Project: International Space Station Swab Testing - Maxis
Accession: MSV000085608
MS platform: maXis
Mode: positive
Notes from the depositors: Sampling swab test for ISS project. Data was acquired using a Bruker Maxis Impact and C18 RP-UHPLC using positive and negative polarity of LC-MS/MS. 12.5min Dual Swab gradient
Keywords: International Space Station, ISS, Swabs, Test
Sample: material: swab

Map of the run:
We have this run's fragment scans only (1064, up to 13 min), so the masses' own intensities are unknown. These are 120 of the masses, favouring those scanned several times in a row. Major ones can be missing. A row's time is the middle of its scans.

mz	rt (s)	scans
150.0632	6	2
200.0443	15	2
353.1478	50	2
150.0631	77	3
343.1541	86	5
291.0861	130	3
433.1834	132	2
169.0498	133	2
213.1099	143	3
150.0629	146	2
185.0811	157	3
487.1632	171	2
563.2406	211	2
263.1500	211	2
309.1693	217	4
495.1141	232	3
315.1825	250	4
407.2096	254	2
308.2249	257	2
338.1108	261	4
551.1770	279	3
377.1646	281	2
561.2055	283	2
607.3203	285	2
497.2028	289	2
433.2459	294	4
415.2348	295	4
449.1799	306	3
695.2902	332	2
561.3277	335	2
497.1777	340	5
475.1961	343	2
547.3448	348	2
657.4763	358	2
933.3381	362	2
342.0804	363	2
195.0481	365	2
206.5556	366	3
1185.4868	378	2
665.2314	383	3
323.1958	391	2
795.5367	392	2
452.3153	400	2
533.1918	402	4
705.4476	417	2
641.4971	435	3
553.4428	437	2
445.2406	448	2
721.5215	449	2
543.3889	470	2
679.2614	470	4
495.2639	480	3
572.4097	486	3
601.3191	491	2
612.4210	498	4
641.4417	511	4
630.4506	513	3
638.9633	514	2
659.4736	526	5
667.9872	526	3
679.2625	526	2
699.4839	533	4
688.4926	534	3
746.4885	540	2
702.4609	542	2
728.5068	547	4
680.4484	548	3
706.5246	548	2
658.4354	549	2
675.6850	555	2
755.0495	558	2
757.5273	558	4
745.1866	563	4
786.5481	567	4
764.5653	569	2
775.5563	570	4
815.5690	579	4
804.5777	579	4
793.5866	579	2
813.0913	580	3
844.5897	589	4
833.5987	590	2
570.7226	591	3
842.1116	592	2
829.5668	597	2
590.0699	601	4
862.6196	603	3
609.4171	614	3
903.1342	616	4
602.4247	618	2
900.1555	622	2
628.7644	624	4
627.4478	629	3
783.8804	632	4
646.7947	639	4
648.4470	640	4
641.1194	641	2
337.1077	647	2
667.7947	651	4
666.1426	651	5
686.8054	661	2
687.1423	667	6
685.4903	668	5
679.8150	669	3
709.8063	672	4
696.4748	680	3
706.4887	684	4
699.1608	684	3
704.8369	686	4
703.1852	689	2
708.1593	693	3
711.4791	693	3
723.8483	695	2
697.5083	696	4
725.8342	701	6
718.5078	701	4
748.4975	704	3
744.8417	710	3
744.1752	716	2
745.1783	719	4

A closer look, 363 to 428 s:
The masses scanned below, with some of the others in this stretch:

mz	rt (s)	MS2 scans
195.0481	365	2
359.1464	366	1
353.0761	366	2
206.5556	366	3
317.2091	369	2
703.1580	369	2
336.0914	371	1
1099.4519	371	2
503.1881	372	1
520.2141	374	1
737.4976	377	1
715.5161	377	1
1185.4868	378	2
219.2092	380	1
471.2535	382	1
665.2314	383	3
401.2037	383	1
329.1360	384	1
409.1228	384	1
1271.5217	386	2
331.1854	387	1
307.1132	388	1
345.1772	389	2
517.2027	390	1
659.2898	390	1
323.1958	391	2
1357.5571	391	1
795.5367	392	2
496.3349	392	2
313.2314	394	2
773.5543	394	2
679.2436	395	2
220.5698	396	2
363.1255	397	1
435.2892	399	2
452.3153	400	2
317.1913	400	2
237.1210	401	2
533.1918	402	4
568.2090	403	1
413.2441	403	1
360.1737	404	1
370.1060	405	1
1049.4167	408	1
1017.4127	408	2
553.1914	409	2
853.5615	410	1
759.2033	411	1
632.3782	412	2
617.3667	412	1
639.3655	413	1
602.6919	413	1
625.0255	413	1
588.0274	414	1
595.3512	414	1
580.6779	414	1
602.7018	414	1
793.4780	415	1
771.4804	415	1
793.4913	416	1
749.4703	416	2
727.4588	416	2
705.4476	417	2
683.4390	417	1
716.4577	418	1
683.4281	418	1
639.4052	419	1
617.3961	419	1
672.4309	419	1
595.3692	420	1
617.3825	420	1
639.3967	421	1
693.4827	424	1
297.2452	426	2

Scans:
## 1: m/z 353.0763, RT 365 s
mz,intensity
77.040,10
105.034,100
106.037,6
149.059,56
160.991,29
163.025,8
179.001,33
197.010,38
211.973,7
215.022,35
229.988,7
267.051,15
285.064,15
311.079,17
[M+K]+ of C18H18O5, probably Diethylene glycol dibenzoate, O=C(OCCOCCOC(=O)c1ccccc1)c1ccccc1. Much of the strong signal is not assigned to this ion.

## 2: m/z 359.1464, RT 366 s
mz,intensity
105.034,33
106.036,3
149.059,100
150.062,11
[M+H]+ of C20H22O6, probably Triethylene glycol dibenzoate, O=C(OCCOCCOCCOC(=O)c1ccccc1)c1ccccc1.
Peaks:
- m/z 105.034 C7H5O+ benzoyl
- m/z 149.059 C9H9O2+ (*CCOC(=O)c1ccccc1)
Chance of each structure for C20H22O6 [M+H]+:
- 0.89 Triethylene glycol dibenzoate, O=C(OCCOCCOCCOC(=O)c1ccccc1)c1ccccc1
- 0.11 none of these

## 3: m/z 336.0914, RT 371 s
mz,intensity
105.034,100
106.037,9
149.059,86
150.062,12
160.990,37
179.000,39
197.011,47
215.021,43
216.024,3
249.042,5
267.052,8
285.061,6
Likely calcium adduct ion: CaC11H22NO8+.

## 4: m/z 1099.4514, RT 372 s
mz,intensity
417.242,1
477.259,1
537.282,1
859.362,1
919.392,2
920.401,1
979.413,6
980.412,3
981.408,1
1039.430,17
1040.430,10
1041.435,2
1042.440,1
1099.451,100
Losses from the precursor: C2H4O2 to 1039.430, C6H12O6 to 919.392.

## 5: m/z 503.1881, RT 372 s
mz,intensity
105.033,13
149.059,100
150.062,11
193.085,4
Ion formula C26H31O10+; adduct and structure open. This scan alone may not settle the call.
Peaks:
- m/z 105.033 C7H5O+
- m/z 149.059 C9H9O2+
- m/z 193.085 C11H13O3+

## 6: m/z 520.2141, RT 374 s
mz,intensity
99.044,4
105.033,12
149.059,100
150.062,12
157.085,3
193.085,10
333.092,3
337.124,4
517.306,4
Ion C26H34NO10+, likely [M+NH4]+ of C26H30O10; structure open. Class: Benzene and substituted derivatives. This scan alone may not settle the call.
Peaks:
- m/z 99.044 C5H7O2+
- m/z 105.033 C7H5O+
- m/z 149.059 C9H9O2+
- m/z 193.085 C11H13O3+
Chance of each structure for C26H30O10 [M+NH4]+:
- 0.19 O=C(CCC(=O)OCCOCCOC(=O)c1ccccc1)OCCOCCOC(=O)c1ccccc1 (in silico)
- 0.81 none of these

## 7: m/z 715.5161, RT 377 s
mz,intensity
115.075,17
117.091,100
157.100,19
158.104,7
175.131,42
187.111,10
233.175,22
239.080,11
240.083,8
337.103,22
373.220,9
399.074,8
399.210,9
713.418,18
Tentatively PPG (12), CC(O)COC(C)COC(C)COC(C)COC(C)COC(C)COC(C)COC(C)COC(C)COC(C)COC(C)COC(C)CO or a related isomer (C36H74O13, [M+H]+).
Peaks:
- m/z 115.075 C6H11O2+
- m/z 117.091 C6H13O2+
- m/z 157.100 C12H13+
- m/z 187.111 C13H15O+
- m/z 233.175 C12H25O4+
Chance of each structure for C36H74O13 [M+H]+:
- 0.37 PPG (12), CC(O)COC(C)COC(C)COC(C)COC(C)COC(C)COC(C)COC(C)COC(C)COC(C)COC(C)COC(C)CO
- 0.63 none of these

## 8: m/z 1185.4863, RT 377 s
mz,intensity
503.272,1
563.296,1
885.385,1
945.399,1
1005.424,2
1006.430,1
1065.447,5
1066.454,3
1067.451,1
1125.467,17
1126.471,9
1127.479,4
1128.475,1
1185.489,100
Losses from the precursor: C2H4O2 to 1125.467, C6H12O6 to 1005.424.

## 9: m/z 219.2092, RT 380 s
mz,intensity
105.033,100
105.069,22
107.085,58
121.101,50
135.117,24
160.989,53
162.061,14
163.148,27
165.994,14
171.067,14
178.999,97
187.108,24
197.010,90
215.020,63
Losses from the precursor: C4H8 to 163.148.

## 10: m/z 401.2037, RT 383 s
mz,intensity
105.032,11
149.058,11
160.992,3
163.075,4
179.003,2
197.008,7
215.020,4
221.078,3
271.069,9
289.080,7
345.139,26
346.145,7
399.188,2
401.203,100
Losses from the precursor: C4H8 to 345.139.

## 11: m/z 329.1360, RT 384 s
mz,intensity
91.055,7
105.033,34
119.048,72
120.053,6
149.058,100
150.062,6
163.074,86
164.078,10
Tentatively 2-(2-benzoyloxyethoxy)ethyl 4-methylbenzoate, Cc1ccc(C(=O)OCCOCCOC(=O)c2ccccc2)cc1 (C19H20O5, [M+H]+). Class: Benzene and substituted derivatives.
Peaks:
- m/z 91.055 C7H7+
- m/z 105.033 C7H5O+
- m/z 119.048 C8H7O+
- m/z 149.058 C9H9O2+
- m/z 163.074 C10H11O2+
Chance of each structure for C19H20O5 [M+H]+:
- 0.62 2-(2-benzoyloxyethoxy)ethyl 4-methylbenzoate, Cc1ccc(C(=O)OCCOCCOC(=O)c2ccccc2)cc1
- 0.38 none of these

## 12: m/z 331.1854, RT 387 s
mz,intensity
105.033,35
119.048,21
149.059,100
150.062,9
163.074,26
Best ion formula, uncertain: C18H28NaO4+. Another ion of the same compound would help confirm this.

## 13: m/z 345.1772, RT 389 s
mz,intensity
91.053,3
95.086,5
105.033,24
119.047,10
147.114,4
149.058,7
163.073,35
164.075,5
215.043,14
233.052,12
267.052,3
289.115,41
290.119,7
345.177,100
Losses from the precursor: C4H8 to 289.115.

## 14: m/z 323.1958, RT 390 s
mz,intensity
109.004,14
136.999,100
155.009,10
[M+H]+ of C15H31O5P, probably butyl 3-dibutoxyphosphorylpropanoate, CCCCOC(=O)CCP(=O)(OCCCC)OCCCC. Class: Organic phosphonic acids and derivatives.
Peaks:
- m/z 109.004 C2H6O3P+
- m/z 136.999 C3H6O4P+
- m/z 155.009 C3H8O5P+
Chance of each structure for C15H31O5P [M+H]+:
- 0.72 butyl 3-dibutoxyphosphorylpropanoate, CCCCOC(=O)CCP(=O)(OCCCC)OCCCC
- 0.28 none of these

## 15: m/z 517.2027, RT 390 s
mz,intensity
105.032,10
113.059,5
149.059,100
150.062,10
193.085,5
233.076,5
Best ion formula, uncertain: C27H33O10+. Class: Benzene and substituted derivatives.
Peaks:
- m/z 105.032 C7H5O+
- m/z 113.059 C6H9O2+
- m/z 149.059 C9H9O2+
- m/z 193.085 C11H13O3+

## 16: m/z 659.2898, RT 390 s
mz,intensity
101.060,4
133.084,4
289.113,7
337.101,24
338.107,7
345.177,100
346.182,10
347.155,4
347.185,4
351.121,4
Tentative formulas, best first: C31H47O15+ 0.40.

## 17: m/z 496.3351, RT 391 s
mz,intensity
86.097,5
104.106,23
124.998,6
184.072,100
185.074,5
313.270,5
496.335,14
C24H50NO7P, seen as [M+H]+: LPC 16:0. Compound class: lysophosphatidylcholine.
Peaks:
- m/z 86.097 C5H12N+
- m/z 104.106 C5H14NO+

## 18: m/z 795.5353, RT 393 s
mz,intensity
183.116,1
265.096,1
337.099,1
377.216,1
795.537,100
Best ion formula, uncertain: C39H80NaO14+. Another ion of the same compound would help confirm this.
Peaks:
- m/z 265.096 C10H17O8+

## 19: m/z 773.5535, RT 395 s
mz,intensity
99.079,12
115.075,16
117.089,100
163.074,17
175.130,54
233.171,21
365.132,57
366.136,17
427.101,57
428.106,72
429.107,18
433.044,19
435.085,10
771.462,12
Best ion formula, uncertain: C39H81O14+. This scan alone may not settle the call. Much of the strong signal is not assigned to this ion.

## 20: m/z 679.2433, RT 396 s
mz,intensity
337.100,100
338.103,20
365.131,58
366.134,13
Tentative formulas, best first: C29H43O18+ 0.43.

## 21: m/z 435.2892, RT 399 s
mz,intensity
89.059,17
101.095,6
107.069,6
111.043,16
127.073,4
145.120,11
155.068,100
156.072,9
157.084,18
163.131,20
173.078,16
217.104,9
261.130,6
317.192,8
Fragments with one fitting formula: 107.069 C4H11O3+, 89.059 C4H9O2+. Commonly read as 89.059 (polyethylene glycol unit), though other structures fit.

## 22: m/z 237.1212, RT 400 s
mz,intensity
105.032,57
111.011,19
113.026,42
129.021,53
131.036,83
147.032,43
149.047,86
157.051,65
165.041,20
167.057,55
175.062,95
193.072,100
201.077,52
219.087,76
Tentative formulas, best first: C12H17N2O3+ 0.11.

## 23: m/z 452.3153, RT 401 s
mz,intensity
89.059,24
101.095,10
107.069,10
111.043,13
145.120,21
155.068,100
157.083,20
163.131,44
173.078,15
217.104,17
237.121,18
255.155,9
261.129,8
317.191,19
Fragments with one fitting formula: 107.069 C4H11O3+, 89.059 C4H9O2+. Commonly read as 89.059 (polyethylene glycol unit), though other structures fit.

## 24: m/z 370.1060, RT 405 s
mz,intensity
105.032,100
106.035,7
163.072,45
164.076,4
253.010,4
Tentative formulas, best first: C16H18F2N3O3S+ 0.84. Top candidate: [M+H]+ of C16H17F2N3O3S. Assuming C16H18F2N3O3S+: fragment formulas: 253.010 C10H6FN2O3S+, 163.072 C6H12FN2S+.

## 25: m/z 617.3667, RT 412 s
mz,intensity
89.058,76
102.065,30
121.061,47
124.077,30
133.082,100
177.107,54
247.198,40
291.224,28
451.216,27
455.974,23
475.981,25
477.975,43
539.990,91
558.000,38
No confident match or formula.

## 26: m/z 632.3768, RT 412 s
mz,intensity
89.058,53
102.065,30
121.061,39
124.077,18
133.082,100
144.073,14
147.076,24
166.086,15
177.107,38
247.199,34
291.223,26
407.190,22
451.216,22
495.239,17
Fragments with one fitting formula: 102.065 C3H8N3O+, 89.058 C4H9O2+. Commonly read as 89.058 (polyethylene glycol unit), though other structures fit.

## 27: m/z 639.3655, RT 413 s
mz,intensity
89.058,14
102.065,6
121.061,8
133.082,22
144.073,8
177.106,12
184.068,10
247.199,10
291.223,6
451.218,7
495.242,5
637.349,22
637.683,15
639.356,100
Fragments with one fitting formula: 102.065 C3H8N3O+.

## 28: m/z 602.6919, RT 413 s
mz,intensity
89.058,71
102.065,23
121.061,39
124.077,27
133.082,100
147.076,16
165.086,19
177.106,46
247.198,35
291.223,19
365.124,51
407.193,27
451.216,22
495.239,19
Unknown.

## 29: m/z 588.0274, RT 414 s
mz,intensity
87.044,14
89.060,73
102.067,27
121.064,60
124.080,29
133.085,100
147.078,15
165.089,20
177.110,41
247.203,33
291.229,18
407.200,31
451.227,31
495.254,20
Fragments with one fitting formula: 89.060 C4H9O2+, 87.044 C4H7O2+. Commonly read as 89.060 (polyethylene glycol unit), though other structures fit.

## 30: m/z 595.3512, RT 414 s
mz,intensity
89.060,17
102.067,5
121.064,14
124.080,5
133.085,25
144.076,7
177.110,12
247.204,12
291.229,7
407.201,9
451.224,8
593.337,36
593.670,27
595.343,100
Fragments with one fitting formula: 89.060 C4H9O2+. Commonly read as 89.060 (polyethylene glycol unit), though other structures fit.

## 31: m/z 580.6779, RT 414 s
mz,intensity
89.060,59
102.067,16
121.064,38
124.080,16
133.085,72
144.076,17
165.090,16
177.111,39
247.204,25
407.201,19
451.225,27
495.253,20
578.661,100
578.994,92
Fragments with one fitting formula: 89.060 C4H9O2+. Commonly read as 89.060 (polyethylene glycol unit), though other structures fit.

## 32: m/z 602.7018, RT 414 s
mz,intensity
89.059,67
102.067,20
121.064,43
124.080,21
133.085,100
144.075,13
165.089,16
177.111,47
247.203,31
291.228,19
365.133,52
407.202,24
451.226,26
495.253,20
Fragments with one fitting formula: 144.075 C5H10N3O2+, 89.059 C4H9O2+. Commonly read as 89.059 (polyethylene glycol unit), though other structures fit.

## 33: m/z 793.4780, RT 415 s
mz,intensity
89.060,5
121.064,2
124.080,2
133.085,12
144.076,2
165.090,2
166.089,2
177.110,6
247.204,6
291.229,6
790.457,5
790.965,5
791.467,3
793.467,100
Fragments with one fitting formula: 144.076 C5H10N3O2+, 89.060 C4H9O2+. Commonly read as 89.060 (polyethylene glycol unit), though other structures fit.

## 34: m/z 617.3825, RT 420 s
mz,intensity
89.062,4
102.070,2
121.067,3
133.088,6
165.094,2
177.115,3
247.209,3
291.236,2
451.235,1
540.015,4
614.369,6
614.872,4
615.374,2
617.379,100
Fragments with one fitting formula: 89.062 C4H9O2+. Commonly read as 89.062 (polyethylene glycol unit), though other structures fit.

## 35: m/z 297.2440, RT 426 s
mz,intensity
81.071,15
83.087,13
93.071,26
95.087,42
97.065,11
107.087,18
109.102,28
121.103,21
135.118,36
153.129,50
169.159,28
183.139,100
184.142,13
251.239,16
Ion formula C18H33O3+; adduct and structure open.
Peaks:
- m/z 81.071 C6H9+
- m/z 83.087 C6H11+
- m/z 93.071 C7H9+
- m/z 95.087 C7H11+
- m/z 97.065 C6H9O+
- m/z 107.087 C8H11+
- m/z 109.102 C8H13+
- m/z 121.103 C9H13+
- m/z 135.118 C10H15+
- m/z 153.129 C10H17O+
- m/z 169.159 C11H21O+
- m/z 183.139 C11H19O2+
- m/z 251.239 C17H31O+ (loss of CH2O2)

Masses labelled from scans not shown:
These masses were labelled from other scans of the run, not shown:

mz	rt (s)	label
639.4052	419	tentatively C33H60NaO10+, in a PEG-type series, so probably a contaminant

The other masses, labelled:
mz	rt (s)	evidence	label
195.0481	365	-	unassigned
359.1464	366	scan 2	likely Triethylene glycol dibenzoate, C20H22O6 [M+H]+, usually a lab contaminant
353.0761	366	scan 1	likely Diethylene glycol dibenzoate, C18H18O5 [M+K]+ (the spectrum may be mixed), usually a lab contaminant
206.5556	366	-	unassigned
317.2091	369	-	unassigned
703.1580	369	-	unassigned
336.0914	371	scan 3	probably a calcium adduct ion
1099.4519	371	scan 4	unassigned
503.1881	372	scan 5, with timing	probably [M+H]+ of the molecule that gives 520.2141 (C26H30O10)
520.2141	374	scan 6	probably C26H30O10 [M+NH4]+
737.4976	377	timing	probably [M+Na]+ of the molecule that gives 715.5161 (tentatively PPG (12) or an isomer), usually a lab contaminant
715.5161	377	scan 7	tentatively PPG (12) or an isomer, C36H74O13 [M+H]+, usually a lab contaminant
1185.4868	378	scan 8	unassigned
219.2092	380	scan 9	unassigned
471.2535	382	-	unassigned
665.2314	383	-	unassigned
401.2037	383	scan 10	unassigned
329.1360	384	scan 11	tentatively 2-(2-benzoyloxyethoxy)ethyl 4-methylbenzoate, C19H20O5 [M+H]+, usually a lab contaminant
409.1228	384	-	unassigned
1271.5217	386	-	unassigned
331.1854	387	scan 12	tentatively C18H28NaO4+
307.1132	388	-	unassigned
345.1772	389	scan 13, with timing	probably [M+Na]+ of the molecule that gives 323.1958 (likely butyl 3-dibutoxyphosphorylpropanoate), usually a lab contaminant
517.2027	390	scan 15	tentatively C27H33O10+
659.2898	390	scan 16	unassigned
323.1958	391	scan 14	likely butyl 3-dibutoxyphosphorylpropanoate, C15H31O5P [M+H]+, usually a lab contaminant
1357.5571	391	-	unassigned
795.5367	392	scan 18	tentatively C39H80NaO14+
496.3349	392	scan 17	putatively LPC 16:0, C24H50NO7P [M+H]+
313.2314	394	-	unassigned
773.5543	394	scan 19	tentatively C39H81O14+ (the spectrum may be mixed)
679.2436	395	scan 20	unassigned
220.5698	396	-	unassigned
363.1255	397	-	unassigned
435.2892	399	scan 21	unassigned
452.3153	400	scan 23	unassigned
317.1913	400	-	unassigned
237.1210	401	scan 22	unassigned
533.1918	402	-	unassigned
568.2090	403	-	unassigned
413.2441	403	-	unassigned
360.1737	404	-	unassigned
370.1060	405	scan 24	unassigned
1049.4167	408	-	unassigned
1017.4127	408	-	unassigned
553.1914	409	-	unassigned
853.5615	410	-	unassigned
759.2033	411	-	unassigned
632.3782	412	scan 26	unassigned
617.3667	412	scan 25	unassigned
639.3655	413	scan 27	unassigned
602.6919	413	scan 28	unassigned
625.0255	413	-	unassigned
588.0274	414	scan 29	unassigned
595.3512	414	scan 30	unassigned
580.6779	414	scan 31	unassigned
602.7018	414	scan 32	unassigned
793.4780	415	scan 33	unassigned
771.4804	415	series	likely a PEG-type polymer or detergent, in a series 44.026 Da apart in neutral mass
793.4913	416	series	likely a PEG-type polymer or detergent, in a series 44.026 Da apart in neutral mass
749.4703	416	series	likely a PEG-type polymer or detergent, in a series 44.026 Da apart in neutral mass
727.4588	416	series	likely a PEG-type polymer or detergent, in a series 44.026 Da apart in neutral mass
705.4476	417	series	likely a PEG-type polymer or detergent, in a series 44.026 Da apart in neutral mass
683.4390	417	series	likely a PEG-type polymer or detergent, in a series 44.026 Da apart in neutral mass
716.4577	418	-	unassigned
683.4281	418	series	likely a PEG-type polymer or detergent, in a series 44.026 Da apart in neutral mass
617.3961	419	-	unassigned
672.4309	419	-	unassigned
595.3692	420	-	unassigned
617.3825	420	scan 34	unassigned
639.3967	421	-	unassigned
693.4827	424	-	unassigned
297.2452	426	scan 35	C18H33O3+

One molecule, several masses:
- At 374 s, 2 masses probably come from one molecule, C26H30O10: 520.2141 [M+NH4]+ and 503.1881 [M+H]+.
- At 377 s, 2 masses probably come from one molecule, tentatively PPG (12) or an isomer (C36H74O13), usually a lab contaminant: 715.5161 [M+H]+ and 737.4976 [M+Na]+.
- At 391 s, 2 masses probably come from one molecule, likely butyl 3-dibutoxyphosphorylpropanoate (C15H31O5P), usually a lab contaminant: 323.1958 [M+H]+ and 345.1772 [M+Na]+.